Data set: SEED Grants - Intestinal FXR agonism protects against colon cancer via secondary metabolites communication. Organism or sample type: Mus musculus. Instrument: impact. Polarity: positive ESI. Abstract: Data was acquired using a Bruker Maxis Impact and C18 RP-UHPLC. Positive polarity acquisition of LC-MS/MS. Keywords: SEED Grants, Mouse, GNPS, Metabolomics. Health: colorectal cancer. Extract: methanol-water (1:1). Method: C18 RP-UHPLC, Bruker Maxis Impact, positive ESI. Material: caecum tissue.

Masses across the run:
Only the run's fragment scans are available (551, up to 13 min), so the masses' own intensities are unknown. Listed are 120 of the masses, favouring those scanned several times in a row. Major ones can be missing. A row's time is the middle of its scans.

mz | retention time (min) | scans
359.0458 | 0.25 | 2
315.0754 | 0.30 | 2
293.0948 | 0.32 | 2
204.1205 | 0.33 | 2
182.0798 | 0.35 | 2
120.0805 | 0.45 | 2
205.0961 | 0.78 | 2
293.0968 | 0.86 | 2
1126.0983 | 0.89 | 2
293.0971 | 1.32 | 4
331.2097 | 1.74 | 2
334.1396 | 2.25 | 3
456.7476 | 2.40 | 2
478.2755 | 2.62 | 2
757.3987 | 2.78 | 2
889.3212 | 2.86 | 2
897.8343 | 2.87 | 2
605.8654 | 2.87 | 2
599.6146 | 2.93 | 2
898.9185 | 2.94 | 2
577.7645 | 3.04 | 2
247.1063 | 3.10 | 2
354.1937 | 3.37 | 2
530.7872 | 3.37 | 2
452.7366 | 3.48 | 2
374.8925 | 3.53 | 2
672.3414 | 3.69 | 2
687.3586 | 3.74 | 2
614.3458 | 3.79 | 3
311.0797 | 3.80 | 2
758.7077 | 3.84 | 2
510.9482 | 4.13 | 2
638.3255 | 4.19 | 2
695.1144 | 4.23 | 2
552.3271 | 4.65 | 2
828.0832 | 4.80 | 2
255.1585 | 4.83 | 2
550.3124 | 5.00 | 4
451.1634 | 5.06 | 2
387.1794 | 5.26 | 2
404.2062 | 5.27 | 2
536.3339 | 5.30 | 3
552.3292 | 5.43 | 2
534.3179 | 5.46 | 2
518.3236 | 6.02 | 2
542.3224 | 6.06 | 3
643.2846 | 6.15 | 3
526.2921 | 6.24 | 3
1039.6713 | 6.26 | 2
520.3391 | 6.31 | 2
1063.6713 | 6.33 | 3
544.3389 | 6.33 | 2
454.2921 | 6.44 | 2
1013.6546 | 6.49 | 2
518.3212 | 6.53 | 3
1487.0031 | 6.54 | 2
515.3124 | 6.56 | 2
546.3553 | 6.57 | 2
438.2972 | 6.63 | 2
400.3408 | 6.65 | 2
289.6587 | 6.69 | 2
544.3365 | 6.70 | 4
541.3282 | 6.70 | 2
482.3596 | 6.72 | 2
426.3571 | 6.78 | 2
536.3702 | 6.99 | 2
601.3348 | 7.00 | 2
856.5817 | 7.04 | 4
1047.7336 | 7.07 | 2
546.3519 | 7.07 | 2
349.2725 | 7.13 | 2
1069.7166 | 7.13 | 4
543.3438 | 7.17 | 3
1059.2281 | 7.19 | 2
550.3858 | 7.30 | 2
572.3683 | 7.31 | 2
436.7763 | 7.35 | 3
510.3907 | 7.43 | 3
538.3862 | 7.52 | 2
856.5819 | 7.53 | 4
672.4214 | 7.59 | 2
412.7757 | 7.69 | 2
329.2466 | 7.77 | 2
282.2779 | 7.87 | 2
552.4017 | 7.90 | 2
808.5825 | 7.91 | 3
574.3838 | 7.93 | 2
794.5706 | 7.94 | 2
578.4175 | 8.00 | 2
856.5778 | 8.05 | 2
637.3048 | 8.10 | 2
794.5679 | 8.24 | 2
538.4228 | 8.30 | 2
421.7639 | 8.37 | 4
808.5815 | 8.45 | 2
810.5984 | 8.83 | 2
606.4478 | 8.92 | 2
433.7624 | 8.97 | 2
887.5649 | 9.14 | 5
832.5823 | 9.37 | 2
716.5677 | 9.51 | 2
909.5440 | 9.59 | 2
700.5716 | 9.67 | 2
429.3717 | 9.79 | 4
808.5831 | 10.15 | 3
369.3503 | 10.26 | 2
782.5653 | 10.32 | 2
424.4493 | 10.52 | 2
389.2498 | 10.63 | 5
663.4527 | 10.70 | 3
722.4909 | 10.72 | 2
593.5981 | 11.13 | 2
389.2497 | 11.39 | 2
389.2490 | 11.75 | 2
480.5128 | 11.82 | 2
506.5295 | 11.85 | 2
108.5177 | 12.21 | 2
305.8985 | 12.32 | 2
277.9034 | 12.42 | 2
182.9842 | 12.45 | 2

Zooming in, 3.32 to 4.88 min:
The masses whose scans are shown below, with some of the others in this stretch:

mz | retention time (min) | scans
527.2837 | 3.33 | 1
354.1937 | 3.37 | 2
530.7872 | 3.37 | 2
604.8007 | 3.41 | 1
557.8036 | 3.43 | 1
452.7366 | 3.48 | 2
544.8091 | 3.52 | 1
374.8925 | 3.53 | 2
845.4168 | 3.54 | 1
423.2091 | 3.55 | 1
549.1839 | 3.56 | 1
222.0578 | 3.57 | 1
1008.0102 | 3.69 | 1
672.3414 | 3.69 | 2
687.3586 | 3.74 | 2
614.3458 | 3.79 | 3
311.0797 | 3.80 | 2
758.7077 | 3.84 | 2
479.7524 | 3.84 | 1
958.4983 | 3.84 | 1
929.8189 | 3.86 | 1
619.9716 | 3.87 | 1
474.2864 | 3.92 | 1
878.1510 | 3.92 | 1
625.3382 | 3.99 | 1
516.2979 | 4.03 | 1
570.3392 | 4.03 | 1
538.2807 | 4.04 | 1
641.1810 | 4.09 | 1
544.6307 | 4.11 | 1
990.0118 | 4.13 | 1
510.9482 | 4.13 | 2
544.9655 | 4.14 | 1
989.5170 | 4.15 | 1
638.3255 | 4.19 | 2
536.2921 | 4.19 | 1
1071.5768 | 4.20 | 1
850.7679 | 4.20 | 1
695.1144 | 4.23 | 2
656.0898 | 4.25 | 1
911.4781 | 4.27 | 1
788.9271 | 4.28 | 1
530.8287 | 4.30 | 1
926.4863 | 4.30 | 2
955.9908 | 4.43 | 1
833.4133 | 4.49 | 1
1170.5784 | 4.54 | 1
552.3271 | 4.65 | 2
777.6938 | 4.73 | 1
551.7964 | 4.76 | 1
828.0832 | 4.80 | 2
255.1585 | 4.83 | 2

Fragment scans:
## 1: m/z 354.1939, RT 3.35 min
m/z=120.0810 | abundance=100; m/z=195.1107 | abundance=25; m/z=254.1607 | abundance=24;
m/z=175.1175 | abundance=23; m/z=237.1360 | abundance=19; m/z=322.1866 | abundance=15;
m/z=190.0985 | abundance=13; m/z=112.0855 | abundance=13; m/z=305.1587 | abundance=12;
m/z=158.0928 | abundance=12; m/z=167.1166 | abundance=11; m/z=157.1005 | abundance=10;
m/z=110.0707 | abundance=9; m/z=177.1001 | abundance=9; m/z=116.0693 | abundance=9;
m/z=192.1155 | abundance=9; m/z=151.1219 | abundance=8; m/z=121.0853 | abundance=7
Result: By mass alone: 157.1005 C12H13+, 151.1219 C9H15N2+, 120.0810 C8H10N+, 110.0707 C5H8N3+. Often a marker: 120.0810 (phenylalanine immonium); isomers are possible.

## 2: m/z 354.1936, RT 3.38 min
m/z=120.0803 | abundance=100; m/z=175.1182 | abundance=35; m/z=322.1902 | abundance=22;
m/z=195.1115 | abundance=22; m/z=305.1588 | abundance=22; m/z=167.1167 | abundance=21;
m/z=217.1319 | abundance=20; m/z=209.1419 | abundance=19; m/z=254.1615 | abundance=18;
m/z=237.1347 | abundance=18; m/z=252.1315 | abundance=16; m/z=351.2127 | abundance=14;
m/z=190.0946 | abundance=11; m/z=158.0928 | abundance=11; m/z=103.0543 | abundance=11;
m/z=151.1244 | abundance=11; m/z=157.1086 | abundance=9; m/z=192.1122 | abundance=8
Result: By mass alone: 120.0803 C8H10N+, 103.0543 C8H7+. Often a marker: 120.0803 (phenylalanine immonium); isomers are possible.

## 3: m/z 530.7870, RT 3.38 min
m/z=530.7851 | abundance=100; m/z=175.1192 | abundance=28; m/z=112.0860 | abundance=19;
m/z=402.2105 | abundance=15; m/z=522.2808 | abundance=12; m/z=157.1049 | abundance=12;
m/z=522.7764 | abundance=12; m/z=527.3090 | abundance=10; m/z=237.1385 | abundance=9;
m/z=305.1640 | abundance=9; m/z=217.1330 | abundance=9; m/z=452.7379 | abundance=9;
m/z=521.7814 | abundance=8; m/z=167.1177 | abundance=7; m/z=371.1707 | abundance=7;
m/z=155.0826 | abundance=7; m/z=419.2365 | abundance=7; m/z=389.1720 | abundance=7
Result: By mass alone: 167.1177 C9H15N2O+, 112.0860 C5H10N3+.

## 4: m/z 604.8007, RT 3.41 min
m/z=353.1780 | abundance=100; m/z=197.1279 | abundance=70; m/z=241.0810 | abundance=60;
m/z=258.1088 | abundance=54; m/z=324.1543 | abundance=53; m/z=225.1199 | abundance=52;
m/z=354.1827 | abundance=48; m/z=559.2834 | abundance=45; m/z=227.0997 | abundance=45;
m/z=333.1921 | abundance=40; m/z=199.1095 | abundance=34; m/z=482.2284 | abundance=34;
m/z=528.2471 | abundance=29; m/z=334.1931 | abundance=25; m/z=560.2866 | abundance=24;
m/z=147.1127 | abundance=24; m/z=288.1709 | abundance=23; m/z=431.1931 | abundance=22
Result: By mass alone: 147.1127 C6H15N2O2+.

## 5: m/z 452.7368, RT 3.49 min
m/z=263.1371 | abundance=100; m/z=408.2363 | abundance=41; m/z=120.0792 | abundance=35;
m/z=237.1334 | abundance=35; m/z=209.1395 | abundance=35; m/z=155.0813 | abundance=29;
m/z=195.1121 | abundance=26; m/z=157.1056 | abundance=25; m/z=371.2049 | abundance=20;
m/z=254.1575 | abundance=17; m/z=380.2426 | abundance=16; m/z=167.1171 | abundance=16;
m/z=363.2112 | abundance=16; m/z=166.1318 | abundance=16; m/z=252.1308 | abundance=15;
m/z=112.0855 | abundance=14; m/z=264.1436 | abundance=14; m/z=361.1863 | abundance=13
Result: By mass alone: 155.0813 C7H11N2O2+.

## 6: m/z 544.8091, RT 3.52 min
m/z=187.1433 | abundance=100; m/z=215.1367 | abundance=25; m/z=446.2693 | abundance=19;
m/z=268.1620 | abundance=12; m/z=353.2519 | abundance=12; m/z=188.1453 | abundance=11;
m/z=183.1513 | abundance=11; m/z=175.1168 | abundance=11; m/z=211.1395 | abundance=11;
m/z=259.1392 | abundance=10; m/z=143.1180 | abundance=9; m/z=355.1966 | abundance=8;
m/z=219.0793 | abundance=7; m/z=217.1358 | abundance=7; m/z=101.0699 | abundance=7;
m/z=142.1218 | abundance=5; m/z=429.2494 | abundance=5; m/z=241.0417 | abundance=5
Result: By mass alone: 143.1180 C7H15N2O+, 101.0699 C4H9N2O+.

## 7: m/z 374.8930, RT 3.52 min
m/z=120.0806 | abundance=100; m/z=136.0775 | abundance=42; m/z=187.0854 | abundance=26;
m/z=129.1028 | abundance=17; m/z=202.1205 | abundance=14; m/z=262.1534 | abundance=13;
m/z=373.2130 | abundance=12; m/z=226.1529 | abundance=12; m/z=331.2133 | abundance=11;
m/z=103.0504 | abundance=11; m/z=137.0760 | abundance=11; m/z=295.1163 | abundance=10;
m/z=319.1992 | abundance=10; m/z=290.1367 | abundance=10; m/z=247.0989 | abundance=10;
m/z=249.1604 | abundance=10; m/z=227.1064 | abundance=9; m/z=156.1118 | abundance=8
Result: By mass alone: 120.0806 C8H10N+. Often a marker: 120.0806 (phenylalanine immonium); isomers are possible.

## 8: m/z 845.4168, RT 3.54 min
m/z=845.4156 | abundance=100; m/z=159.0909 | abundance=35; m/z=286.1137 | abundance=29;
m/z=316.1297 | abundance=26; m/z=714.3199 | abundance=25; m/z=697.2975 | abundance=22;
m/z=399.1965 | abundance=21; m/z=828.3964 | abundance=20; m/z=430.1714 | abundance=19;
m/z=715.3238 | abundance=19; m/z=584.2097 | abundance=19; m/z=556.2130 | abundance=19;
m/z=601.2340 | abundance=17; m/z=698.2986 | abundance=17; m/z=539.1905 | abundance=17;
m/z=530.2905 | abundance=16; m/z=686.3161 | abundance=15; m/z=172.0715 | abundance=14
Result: Tentative composition C46H58N6NaO8+. This ion alone may not settle the call.
Peak assignments: 159.0909 C10H11N2+ | 172.0715 C6H10N3O3+ | 286.1137 C10H16N5O5+ | 828.3964 C46H55N5NaO8+ | 845.4156 C46H58N6NaO8+ precursor

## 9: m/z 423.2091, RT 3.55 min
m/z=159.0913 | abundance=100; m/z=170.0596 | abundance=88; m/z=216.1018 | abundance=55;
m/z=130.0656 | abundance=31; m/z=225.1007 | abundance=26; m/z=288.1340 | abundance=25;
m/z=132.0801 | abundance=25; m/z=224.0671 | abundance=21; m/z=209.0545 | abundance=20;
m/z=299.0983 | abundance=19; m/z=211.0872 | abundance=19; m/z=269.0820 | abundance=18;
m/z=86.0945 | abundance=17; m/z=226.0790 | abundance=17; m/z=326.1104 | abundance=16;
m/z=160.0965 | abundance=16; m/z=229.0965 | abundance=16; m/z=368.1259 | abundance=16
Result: By mass alone: 159.0913 C10H11N2+, 132.0801 C9H10N+. Often a marker: 159.0913 (tryptophan immonium); isomers are possible.

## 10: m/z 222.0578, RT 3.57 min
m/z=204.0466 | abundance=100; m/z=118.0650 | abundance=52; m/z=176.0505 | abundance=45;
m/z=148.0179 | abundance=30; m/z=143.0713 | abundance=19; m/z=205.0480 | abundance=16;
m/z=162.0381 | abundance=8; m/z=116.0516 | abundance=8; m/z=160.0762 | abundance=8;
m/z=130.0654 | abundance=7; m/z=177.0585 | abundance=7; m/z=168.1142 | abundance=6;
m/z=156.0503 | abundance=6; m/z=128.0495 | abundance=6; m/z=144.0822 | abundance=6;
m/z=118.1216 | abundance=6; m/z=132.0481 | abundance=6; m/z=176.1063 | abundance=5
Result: Tentative composition C11H12NO2S+. The call may need more than this one scan.
Peak assignments: 118.0650 C8H8N+ | 128.0495 C9H6N+ | 130.0654 C9H8N+ | 160.0762 C10H10NO+ | 204.0466 C11H10NOS+

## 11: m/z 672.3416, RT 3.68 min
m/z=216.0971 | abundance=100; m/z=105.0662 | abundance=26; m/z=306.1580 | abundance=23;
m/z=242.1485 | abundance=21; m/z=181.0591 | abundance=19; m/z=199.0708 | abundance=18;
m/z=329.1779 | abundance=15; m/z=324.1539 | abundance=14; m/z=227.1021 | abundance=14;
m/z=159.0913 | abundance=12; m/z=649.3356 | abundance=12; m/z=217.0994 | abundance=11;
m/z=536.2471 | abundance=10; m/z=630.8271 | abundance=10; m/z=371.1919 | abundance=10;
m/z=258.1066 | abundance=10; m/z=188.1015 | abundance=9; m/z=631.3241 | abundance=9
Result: By mass alone: 159.0913 C10H11N2+.

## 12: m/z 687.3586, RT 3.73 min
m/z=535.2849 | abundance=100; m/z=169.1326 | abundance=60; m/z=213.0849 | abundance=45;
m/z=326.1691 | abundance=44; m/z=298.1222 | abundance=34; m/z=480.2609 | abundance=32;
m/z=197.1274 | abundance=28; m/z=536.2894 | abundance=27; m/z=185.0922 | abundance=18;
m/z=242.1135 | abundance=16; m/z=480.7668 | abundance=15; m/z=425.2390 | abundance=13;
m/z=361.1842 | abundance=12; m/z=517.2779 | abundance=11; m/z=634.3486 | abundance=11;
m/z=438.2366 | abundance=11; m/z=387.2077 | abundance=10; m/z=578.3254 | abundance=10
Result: No annotation.

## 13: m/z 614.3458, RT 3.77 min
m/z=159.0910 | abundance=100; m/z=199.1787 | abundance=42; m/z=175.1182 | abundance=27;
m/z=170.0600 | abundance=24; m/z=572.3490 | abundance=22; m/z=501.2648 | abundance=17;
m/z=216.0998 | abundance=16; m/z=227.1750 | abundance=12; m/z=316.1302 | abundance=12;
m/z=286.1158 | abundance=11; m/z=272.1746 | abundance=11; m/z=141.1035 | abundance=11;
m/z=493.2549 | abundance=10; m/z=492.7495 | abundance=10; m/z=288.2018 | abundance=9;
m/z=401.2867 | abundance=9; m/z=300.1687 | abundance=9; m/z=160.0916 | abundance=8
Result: By mass alone: 159.0910 C10H11N2+. Often a marker: 159.0910 (tryptophan immonium); isomers are possible.

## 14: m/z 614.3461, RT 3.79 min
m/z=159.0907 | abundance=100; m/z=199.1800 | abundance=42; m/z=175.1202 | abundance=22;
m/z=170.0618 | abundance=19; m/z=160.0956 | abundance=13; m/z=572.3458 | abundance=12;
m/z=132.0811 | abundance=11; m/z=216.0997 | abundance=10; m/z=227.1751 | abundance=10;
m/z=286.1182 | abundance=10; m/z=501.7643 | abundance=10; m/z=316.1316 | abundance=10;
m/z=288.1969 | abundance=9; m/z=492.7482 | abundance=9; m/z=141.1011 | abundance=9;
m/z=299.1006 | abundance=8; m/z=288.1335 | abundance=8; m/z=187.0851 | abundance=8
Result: By mass alone: 159.0907 C10H11N2+, 132.0811 C9H10N+. Often a marker: 159.0907 (tryptophan immonium); isomers are possible.

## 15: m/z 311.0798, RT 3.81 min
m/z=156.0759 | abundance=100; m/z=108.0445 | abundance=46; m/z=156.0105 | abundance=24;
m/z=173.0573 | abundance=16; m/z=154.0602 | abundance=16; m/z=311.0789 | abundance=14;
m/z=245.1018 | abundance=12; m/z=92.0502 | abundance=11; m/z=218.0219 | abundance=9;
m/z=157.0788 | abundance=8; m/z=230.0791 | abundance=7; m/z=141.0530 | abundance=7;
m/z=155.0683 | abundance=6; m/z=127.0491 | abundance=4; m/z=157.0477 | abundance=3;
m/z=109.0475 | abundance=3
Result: [M+H]+ of C12H14N4O4S, probably Sulfadimethoxine, COc1cc(NS(=O)(=O)c2ccc(N)cc2)nc(OC)n1. Class: Benzene and substituted derivatives.
Peak assignments: 92.0502 C6H6N+ (*c1ccc(N)cc1) | 108.0445 C6H6NO+ | 154.0602 C6H8N3O2+ (*Nc1cc(OC)nc(OC)n1) | 156.0105 C6H6NO2S+ (*S(=O)(=O)c1ccc(N)cc1) | 156.0759 C6H10N3O2+ (*Nc1cc(OC)nc(OC)n1) | 173.0573 C9H7N3O+• | 218.0219 C6H8N3O4S+ (*S(=O)(=O)Nc1cc(OC)nc(OC)n1) | 245.1018 C12H13N4O2+ | 311.0789 C12H15N4O4S+ precursor
Chance of each structure for C12H14N4O4S [M+H]+: Sulfadimethoxine, COc1cc(NS(=O)(=O)c2ccc(N)cc2)nc(OC)n1 0.78 | sulphamoprine, COc1cc(OC)nc(NS(=O)(=O)c2ccc(N)cc2)n1 0.09 | Sulfadoxine, COc1ncnc(NS(=O)(=O)c2ccc(N)cc2)c1OC 0.05 | none of these 0.08

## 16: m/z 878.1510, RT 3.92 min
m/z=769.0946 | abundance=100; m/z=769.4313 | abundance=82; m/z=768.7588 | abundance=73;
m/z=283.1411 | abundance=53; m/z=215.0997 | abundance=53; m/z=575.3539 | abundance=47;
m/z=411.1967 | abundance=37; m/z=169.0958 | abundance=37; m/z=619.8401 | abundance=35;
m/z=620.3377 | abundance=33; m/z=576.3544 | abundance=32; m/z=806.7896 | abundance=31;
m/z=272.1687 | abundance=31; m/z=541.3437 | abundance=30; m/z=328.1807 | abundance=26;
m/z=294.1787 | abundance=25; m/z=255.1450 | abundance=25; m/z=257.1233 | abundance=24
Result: Unassigned.

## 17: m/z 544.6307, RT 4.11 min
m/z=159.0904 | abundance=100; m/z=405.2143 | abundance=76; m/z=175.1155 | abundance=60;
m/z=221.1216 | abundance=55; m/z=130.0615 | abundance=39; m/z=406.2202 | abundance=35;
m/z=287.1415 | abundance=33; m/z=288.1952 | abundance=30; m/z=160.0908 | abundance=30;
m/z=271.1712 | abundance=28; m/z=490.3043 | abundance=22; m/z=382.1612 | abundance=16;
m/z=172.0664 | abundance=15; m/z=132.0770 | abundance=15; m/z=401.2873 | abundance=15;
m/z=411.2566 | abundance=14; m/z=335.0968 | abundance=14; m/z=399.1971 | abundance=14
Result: No annotation.

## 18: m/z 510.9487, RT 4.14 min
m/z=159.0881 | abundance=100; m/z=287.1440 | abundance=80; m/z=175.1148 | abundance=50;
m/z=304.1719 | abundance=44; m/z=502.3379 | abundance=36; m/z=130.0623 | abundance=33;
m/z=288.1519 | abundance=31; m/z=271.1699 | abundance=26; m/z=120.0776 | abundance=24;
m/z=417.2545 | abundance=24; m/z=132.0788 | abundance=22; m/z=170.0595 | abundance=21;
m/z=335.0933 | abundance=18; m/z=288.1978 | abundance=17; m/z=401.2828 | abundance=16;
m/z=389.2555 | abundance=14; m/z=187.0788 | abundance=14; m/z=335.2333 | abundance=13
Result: Tentative composition C19H17Br2N2O5+. Some main peaks are unassigned, so the spectrum may be mixed.

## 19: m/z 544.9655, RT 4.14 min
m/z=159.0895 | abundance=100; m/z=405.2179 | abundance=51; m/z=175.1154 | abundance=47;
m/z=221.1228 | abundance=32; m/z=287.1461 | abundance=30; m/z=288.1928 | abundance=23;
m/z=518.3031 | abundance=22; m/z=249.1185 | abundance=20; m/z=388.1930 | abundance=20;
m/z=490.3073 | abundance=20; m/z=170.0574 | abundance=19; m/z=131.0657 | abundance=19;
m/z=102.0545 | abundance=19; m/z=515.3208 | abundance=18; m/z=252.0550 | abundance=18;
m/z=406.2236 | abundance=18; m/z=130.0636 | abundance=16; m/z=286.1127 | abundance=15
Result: By mass alone: 102.0545 C4H8NO2+.

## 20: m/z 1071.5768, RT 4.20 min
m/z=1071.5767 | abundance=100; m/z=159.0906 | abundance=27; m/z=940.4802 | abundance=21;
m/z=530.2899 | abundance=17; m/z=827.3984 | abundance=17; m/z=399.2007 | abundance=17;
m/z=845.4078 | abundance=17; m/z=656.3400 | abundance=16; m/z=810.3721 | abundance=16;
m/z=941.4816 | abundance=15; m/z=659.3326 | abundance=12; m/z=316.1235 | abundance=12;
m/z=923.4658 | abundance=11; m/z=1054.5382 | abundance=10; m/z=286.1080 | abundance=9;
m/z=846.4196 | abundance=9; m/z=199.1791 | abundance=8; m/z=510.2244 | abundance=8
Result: Tentative composition C50H79N12O14+.
Peak assignments: 159.0906 C10H11N2+ | 199.1791 C11H23N2O+ | 845.4078 C33H57N12O14+ | 846.4196 C40H60N7O13+ | 1071.5767 C50H79N12O14+ precursor

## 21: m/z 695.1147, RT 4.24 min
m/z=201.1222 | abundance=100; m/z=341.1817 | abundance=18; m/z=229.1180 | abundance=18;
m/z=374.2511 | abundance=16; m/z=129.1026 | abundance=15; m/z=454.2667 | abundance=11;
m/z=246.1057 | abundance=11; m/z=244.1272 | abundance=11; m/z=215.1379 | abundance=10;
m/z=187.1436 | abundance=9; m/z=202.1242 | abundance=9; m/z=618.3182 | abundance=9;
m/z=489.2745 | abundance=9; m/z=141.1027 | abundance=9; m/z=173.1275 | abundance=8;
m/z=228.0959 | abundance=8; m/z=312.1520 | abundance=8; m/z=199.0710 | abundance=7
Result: By mass alone: 141.1027 C7H13N2O+, 129.1026 C6H13N2O+.

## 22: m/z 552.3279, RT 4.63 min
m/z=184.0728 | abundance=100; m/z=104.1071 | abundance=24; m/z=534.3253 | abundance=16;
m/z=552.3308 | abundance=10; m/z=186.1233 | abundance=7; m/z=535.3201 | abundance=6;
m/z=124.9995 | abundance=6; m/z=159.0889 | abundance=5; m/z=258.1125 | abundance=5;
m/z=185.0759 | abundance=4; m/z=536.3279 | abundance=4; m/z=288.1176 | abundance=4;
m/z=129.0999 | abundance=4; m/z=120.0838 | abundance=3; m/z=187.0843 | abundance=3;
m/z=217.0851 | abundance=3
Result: A weak lead: LPC 18:2;O2, C26H50NO9P, [M+H]+.
Peak assignments: 104.1071 C5H14NO+ | 124.9995 C2H6O4P+ | 258.1125 C15H16NO3+ | 552.3308 C26H51NO9P+ precursor

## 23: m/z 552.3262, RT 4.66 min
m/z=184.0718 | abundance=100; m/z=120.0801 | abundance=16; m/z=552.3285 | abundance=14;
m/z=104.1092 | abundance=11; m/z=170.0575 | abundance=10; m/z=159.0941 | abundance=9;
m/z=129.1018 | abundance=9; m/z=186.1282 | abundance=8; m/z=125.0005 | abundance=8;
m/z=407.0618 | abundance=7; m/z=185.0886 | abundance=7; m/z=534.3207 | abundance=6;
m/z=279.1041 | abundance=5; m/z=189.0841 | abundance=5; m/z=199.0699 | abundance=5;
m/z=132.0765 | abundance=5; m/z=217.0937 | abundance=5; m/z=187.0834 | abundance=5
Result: A weak lead: LPC 18:2;O2, C26H50NO9P, [M+H]+. A better scan would help confirm this.
Peak assignments: 120.0801 C8H10N+ | 170.0575 C4H13NO4P+ | 186.1282 C13H16N+ | 552.3285 C26H51NO9P+ precursor

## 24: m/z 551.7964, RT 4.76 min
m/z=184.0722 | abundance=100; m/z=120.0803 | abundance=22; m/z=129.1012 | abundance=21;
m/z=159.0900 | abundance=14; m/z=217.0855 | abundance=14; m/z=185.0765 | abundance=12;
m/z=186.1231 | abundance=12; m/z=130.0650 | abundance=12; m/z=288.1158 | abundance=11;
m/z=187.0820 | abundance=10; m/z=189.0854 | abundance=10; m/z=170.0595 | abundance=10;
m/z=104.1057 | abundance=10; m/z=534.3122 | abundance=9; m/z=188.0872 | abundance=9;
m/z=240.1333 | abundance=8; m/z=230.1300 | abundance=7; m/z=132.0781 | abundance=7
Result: By mass alone: 130.0650 C9H8N+, 120.0803 C8H10N+. Often a marker: 120.0803 (phenylalanine immonium); isomers are possible.

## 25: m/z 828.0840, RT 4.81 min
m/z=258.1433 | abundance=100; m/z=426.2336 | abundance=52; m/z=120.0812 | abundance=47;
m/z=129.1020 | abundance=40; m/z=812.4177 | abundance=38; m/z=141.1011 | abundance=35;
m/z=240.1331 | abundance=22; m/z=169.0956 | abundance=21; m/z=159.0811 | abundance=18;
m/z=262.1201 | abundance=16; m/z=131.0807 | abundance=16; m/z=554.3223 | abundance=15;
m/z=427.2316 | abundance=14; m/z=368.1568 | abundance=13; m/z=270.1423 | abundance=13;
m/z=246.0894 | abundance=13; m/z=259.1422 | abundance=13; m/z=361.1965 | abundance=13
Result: By mass alone: 131.0807 C5H11N2O2+, 129.1020 C6H13N2O+, 120.0812 C8H10N+. Often a marker: 120.0812 (phenylalanine immonium); isomers are possible.

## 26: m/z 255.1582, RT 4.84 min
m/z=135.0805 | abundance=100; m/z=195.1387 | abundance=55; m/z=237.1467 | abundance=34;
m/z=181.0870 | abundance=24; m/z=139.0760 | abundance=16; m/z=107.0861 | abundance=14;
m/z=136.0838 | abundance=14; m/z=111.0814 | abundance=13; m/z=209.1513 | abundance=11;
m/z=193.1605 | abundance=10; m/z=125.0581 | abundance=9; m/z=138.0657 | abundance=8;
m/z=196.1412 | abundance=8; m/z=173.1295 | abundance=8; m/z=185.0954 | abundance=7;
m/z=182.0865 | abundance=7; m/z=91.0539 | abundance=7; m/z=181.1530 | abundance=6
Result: The ion is C14H23O4+.

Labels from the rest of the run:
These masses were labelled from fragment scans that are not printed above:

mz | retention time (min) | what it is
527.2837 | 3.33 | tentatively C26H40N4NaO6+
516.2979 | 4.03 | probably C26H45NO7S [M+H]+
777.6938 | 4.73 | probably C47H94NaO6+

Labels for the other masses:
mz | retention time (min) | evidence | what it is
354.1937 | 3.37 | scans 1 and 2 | unlabelled
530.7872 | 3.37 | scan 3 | unlabelled
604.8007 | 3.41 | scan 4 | unlabelled
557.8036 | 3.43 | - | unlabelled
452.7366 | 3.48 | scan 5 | unlabelled
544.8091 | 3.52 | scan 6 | unlabelled
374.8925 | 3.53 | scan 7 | unlabelled
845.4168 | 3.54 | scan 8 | tentatively C46H58N6NaO8+
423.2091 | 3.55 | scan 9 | unlabelled
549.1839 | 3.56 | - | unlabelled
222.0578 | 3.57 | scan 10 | tentatively C11H12NO2S+
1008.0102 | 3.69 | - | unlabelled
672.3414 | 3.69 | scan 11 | unlabelled
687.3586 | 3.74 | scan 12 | unlabelled
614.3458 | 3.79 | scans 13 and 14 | unlabelled
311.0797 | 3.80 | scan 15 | likely Sulfadimethoxine, C12H14N4O4S [M+H]+, often an added standard
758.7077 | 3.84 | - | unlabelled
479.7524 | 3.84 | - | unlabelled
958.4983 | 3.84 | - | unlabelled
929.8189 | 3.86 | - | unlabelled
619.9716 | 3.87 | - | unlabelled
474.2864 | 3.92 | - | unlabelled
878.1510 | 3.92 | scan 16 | unlabelled
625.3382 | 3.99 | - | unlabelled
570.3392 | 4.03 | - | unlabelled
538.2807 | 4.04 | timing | probably [M+Na]+ of the molecule that gives 516.2979 (C26H45NO7S)
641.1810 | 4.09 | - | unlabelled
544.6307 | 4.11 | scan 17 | unlabelled
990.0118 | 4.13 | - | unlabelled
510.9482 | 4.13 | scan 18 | tentatively C19H17Br2N2O5+ (the spectrum may be mixed)
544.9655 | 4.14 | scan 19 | unlabelled
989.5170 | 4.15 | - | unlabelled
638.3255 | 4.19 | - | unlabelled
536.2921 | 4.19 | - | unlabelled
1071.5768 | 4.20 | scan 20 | tentatively C50H79N12O14+
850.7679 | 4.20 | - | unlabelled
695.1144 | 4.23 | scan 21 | unlabelled
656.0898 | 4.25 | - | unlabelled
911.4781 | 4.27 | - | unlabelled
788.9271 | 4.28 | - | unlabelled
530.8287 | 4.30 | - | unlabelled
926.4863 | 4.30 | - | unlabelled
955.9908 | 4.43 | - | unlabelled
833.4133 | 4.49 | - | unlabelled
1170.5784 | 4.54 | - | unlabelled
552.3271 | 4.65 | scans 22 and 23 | tentatively LPC 18:2;O2, C26H50NO9P [M+H]+
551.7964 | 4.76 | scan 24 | unlabelled
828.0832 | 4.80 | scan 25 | unlabelled
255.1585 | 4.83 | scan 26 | probably C14H23O4+

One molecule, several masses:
- At 4.03 min, 2 masses probably come from one molecule, C26H45NO7S: 516.2979 [M+H]+ and 538.2807 [M+Na]+.